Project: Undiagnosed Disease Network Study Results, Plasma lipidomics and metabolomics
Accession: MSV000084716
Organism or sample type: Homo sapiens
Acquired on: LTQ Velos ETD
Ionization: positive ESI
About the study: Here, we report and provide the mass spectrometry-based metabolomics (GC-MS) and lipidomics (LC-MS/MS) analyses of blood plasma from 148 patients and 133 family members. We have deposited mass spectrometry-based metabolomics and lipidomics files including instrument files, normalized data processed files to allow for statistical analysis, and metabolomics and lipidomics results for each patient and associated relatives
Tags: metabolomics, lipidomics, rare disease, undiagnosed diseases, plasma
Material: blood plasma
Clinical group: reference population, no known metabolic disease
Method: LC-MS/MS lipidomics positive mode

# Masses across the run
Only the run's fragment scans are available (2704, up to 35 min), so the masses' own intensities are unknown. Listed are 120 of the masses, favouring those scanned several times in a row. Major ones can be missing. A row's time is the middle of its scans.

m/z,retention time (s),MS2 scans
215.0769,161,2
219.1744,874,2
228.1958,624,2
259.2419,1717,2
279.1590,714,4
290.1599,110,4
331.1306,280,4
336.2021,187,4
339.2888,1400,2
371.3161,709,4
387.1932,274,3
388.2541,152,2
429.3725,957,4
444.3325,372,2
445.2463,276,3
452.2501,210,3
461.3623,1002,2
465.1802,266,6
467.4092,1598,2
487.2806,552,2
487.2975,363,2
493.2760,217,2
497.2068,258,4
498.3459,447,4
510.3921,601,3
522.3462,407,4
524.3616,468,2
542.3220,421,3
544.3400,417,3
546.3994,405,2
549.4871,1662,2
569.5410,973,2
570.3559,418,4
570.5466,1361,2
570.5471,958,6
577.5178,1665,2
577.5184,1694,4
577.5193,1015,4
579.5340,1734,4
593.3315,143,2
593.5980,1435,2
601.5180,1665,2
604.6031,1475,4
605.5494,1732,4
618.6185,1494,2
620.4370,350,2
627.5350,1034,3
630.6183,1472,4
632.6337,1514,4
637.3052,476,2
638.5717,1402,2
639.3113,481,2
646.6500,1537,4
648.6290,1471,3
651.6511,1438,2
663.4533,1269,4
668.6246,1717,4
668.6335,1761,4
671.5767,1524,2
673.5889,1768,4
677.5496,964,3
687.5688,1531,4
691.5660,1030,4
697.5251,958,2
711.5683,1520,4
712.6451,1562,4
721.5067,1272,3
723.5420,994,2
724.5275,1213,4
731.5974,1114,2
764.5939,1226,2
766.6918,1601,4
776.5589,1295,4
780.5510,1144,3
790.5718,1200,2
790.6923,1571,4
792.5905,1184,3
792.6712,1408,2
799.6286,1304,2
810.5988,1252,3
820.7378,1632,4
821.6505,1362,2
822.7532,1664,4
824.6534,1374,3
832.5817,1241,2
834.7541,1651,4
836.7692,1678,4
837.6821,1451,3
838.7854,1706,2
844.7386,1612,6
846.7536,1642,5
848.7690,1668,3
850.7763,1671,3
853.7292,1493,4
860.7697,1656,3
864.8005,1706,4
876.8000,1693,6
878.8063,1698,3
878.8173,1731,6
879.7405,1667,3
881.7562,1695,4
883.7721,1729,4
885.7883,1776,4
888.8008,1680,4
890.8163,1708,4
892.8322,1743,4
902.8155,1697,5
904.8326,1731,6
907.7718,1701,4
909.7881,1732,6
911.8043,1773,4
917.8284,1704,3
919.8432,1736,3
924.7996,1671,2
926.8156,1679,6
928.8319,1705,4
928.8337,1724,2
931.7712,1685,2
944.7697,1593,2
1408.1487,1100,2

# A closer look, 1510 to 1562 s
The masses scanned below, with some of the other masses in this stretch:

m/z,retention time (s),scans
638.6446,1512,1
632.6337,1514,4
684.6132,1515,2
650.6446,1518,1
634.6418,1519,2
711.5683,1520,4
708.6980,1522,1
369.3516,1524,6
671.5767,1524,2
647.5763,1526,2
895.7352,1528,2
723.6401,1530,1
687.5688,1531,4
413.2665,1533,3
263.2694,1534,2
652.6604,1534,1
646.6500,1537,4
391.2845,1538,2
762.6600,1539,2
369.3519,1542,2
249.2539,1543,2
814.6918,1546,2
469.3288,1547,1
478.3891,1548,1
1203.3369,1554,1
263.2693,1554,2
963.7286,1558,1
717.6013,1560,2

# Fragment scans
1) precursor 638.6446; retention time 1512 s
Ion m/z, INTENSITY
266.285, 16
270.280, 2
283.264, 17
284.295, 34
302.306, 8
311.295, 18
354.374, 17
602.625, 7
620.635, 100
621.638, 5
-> Probably Cer 41:0;O2, C41H83NO3, as [M+H]+.
Fragment ions: 266.285 C18H36N+; 283.264 C18H35O2+; 284.295 C18H38NO+; 302.306 C18H40NO2+; 311.295 C20H39O2+; 354.374 C23H48NO+; 602.625 C41H80NO+ (loss of 2 H2O); 620.635 C41H82NO2+ (loss of H2O)

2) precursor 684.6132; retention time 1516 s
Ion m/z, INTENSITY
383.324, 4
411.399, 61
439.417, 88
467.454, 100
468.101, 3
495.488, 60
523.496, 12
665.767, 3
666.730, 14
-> Tentative composition C41H82NO6+.

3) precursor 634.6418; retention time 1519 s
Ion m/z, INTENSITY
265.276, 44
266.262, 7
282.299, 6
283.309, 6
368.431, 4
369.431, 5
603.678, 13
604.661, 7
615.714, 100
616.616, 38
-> Tentative composition C42H82NO2+. The selected precursor is its M+2 isotope peak.

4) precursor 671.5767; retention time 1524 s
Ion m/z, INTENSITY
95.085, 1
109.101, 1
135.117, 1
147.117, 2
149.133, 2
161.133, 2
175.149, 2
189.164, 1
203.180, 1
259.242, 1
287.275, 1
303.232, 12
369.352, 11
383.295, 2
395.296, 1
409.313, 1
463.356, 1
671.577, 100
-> A weak lead: CE 20:5, C47H74O2, [M+H]+.
Fragment ions: 95.085 C7H11+; 109.101 C8H13+; 135.117 C10H15+; 147.117 C11H15+; 149.133 C11H17+; 161.133 C12H17+; 175.149 C13H19+; 189.164 C14H21+; 203.180 C15H23+; 259.242 C19H31+; 303.232 C20H31O2+; 369.352 C27H45+; 383.295 C26H39O2+; 395.296 C27H39O2+; 463.356 C32H47O2+; 671.577 C47H75O2+ precursor

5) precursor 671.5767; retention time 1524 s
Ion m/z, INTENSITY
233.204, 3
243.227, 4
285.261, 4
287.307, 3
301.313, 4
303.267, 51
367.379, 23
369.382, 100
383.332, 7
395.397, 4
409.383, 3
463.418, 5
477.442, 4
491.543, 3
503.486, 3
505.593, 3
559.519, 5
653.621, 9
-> Tentative composition C47H75O2+. This scan alone may not settle the call. Much of the strong signal is not assigned to this ion.

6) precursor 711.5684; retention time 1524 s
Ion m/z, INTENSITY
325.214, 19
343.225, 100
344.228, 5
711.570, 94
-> A weak lead: CE 20:4;O, C47H76O3, [M+Na]+.
Fragment ions: 325.214 C20H30NaO2+; 343.225 C20H32NaO3+; 711.570 C47H76NaO3+ precursor

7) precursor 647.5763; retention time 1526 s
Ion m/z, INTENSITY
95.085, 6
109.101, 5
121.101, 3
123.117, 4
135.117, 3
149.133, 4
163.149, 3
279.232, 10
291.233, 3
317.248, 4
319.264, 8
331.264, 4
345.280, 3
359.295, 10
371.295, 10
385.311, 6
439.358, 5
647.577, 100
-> Tentative composition C45H75O2+.
Fragment ions: 95.085 C7H11+; 109.101 C8H13+; 121.101 C9H13+; 123.117 C9H15+; 135.117 C10H15+; 149.133 C11H17+; 163.149 C12H19+; 279.232 C18H31O2+; 291.233 C19H31O2+; 317.248 C21H33O2+; 319.264 C21H35O2+; 331.264 C22H35O2+; 345.280 C23H37O2+; 359.295 C24H39O2+; 371.295 C25H39O2+; 385.311 C26H41O2+; 439.358 C30H47O2+; 647.577 C45H75O2+ precursor

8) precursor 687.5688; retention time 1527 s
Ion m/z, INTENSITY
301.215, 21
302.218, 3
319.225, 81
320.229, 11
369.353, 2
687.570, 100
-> Probably CE 18:2;O, C45H76O3, as [M+Na]+.
Fragment ions: 301.215 C18H30NaO2+; 319.225 C18H32NaO3+; 687.570 C45H76NaO3+ precursor

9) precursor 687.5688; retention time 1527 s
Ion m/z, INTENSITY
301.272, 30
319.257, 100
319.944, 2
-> The ion is C45H76NaO3+. This scan alone may not settle the call.

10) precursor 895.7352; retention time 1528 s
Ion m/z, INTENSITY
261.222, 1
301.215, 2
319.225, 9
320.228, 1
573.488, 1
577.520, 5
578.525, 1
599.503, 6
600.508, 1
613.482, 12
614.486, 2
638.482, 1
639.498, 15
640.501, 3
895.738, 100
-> Tentative composition C55H100NaO7+.
Fragment ions: 301.215 C18H30NaO2+; 319.225 C18H32NaO3+; 573.488 C37H65O4+; 577.520 C37H69O4+; 639.498 C39H68NaO5+; 895.738 C55H100NaO7+ precursor

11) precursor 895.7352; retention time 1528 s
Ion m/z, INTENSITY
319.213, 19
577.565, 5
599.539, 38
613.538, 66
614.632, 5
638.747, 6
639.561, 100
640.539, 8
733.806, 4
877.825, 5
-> The ion is C55H100NaO7+. This scan alone may not settle the call.

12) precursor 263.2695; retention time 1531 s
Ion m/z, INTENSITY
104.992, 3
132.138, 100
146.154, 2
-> Tentative composition C14H35N2O2+.
Fragment ions: 132.138 C7H18NO+

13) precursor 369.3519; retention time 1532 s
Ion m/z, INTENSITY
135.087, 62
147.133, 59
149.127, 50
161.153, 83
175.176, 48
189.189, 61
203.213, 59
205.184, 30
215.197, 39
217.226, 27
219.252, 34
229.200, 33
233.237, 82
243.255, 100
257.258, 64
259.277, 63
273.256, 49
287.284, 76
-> The ion is C27H45+. This scan alone may not settle the call. Much of the strong signal is not assigned to this ion.

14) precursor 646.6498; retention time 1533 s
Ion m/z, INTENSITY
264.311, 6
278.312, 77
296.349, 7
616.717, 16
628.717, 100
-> Likely inorganic or metal-containing ion.

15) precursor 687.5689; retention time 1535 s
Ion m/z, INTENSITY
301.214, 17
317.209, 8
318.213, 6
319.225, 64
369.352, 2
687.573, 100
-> Tentative composition C45H76NaO3+.
Fragment ions: 301.214 C18H30NaO2+; 317.209 C18H30NaO3+; 319.225 C18H32NaO3+; 687.573 C45H76NaO3+ precursor

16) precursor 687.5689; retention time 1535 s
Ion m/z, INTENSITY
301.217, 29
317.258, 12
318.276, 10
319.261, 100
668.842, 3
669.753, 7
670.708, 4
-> Tentative composition C45H76NaO3+. This scan alone may not settle the call.
Fragment ions: 301.217 C20H29O2+; 319.261 C19H36NaO2+

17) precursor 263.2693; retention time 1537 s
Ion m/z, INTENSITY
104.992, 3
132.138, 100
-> Tentative composition C14H35N2O2+.
Fragment ions: 132.138 C7H18NO+

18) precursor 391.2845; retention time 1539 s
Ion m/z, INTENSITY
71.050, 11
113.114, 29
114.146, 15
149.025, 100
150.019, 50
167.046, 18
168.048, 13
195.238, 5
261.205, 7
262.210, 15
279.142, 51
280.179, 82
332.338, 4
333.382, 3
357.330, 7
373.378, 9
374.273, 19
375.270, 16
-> C24H39O4+; most likely C24H38O4 as [M+H]+. No structure assigned. Much of the strong signal is not assigned to this ion.

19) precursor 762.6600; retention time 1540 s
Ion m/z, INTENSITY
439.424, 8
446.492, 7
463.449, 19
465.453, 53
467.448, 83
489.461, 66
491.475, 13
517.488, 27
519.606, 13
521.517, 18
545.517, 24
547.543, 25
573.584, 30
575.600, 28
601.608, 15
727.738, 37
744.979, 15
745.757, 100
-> The ion is C47H88NO6+. This scan alone may not settle the call.

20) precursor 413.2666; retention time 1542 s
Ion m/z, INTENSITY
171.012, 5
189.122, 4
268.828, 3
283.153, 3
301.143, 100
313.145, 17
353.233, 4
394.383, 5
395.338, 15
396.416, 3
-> Tentative composition C24H38NaO4+.

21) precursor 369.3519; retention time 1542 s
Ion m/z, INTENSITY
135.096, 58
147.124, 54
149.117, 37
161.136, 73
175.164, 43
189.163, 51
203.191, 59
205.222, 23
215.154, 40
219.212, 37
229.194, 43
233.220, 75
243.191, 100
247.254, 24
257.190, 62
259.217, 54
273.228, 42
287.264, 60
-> The ion is C27H45+. This scan alone may not settle the call. Much of the strong signal is not assigned to this ion.

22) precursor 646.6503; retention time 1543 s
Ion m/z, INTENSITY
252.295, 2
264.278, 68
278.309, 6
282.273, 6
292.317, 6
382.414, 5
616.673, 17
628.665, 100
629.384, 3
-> Tentative composition C43H84NO2+. This scan alone may not settle the call. Much of the strong signal is not assigned to this ion.

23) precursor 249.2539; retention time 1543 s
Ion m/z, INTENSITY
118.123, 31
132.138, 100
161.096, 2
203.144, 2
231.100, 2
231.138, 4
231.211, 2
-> Fragments with one fitting formula: 132.138 C7H18NO+, 118.123 C6H16NO+.

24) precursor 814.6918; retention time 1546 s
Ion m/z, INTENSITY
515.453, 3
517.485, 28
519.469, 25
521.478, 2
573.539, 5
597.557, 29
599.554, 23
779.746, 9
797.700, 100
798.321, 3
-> The ion is C51H92NO6+. This scan alone may not settle the call.

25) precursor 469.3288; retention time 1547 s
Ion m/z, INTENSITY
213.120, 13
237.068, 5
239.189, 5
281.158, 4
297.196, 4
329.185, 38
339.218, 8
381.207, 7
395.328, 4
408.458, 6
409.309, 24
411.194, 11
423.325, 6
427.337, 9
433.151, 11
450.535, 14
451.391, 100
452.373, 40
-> Tentative composition C28H46NaO4+. Another ion of the same compound would help confirm this.

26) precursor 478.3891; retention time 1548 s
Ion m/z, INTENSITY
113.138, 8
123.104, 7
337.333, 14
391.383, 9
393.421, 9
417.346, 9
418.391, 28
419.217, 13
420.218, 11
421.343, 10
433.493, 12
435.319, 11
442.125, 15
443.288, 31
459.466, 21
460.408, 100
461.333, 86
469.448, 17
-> Tentative composition C29H52NO4+. Much of the strong signal is not assigned to this ion.

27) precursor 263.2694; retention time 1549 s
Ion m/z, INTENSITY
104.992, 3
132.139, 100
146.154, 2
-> Tentative composition C14H35N2O2+.
Fragment ions: 132.139 C7H18NO+

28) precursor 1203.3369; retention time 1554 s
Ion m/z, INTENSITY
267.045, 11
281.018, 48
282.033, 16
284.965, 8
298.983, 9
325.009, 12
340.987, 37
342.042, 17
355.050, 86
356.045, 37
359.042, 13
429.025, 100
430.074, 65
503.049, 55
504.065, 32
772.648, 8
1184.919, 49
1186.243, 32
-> Likely siloxane background ion. This scan alone may not settle the call.

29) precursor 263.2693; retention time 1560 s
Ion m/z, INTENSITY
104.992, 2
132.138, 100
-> Tentative composition C14H35N2O2+.
Fragment ions: 132.138 C7H18NO+

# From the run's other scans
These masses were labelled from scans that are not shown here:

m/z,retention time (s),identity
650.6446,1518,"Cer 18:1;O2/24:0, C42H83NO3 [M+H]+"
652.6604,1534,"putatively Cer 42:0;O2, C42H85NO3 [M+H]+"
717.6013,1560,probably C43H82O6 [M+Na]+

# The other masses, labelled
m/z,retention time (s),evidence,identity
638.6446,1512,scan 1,"likely Cer 41:0;O2, C41H83NO3 [M+H]+"
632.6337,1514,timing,probably [M+H-H2O]+ of the molecule that gives 650.6446 (Cer 18:1;O2/24:0)
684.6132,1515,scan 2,tentatively C41H82NO6+
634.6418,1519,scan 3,perhaps an isotope peak of C42H82NO2+
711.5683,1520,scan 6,"tentatively CE 20:4;O, C47H76O3 [M+Na]+"
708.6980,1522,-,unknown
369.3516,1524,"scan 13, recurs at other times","probably C27H45+ (the spectrum may be mixed) (perhaps background, or a peak's tail)"
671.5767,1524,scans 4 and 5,"tentatively CE 20:5, C47H74O2 [M+H]+"
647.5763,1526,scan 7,tentatively C45H75O2+
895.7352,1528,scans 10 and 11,tentatively C55H100NaO7+
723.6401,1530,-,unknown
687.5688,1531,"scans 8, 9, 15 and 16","likely CE 18:2;O, C45H76O3 [M+Na]+"
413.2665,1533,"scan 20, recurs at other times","tentatively C24H38NaO4+ (perhaps background, or a peak's tail)"
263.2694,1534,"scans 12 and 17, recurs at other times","tentatively C14H35N2O2+ (perhaps background, or a peak's tail)"
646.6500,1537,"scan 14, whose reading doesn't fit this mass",unknown
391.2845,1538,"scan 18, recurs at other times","probably C24H38O4 [M+H]+ (the spectrum may be mixed) (perhaps background, or a peak's tail)"
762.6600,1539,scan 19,probably C47H88NO6+
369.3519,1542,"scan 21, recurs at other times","probably C27H45+ (the spectrum may be mixed) (perhaps background, or a peak's tail)"
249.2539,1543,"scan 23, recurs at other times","unknown (perhaps background, or a peak's tail)"
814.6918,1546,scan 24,probably C51H92NO6+
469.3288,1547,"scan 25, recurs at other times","tentatively C28H46NaO4+ (perhaps background, or a peak's tail)"
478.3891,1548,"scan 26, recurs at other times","tentatively C29H52NO4+ (the spectrum may be mixed) (perhaps background, or a peak's tail)"
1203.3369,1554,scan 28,probably a siloxane background ion
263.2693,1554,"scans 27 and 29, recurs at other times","tentatively C14H35N2O2+ (perhaps background, or a peak's tail)"
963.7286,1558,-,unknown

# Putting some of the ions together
- At 1518 s, 2 masses probably come from one molecule, Cer 18:1;O2/24:0 (C42H83NO3): 650.6446 [M+H]+ and 632.6337 [M+H-H2O]+.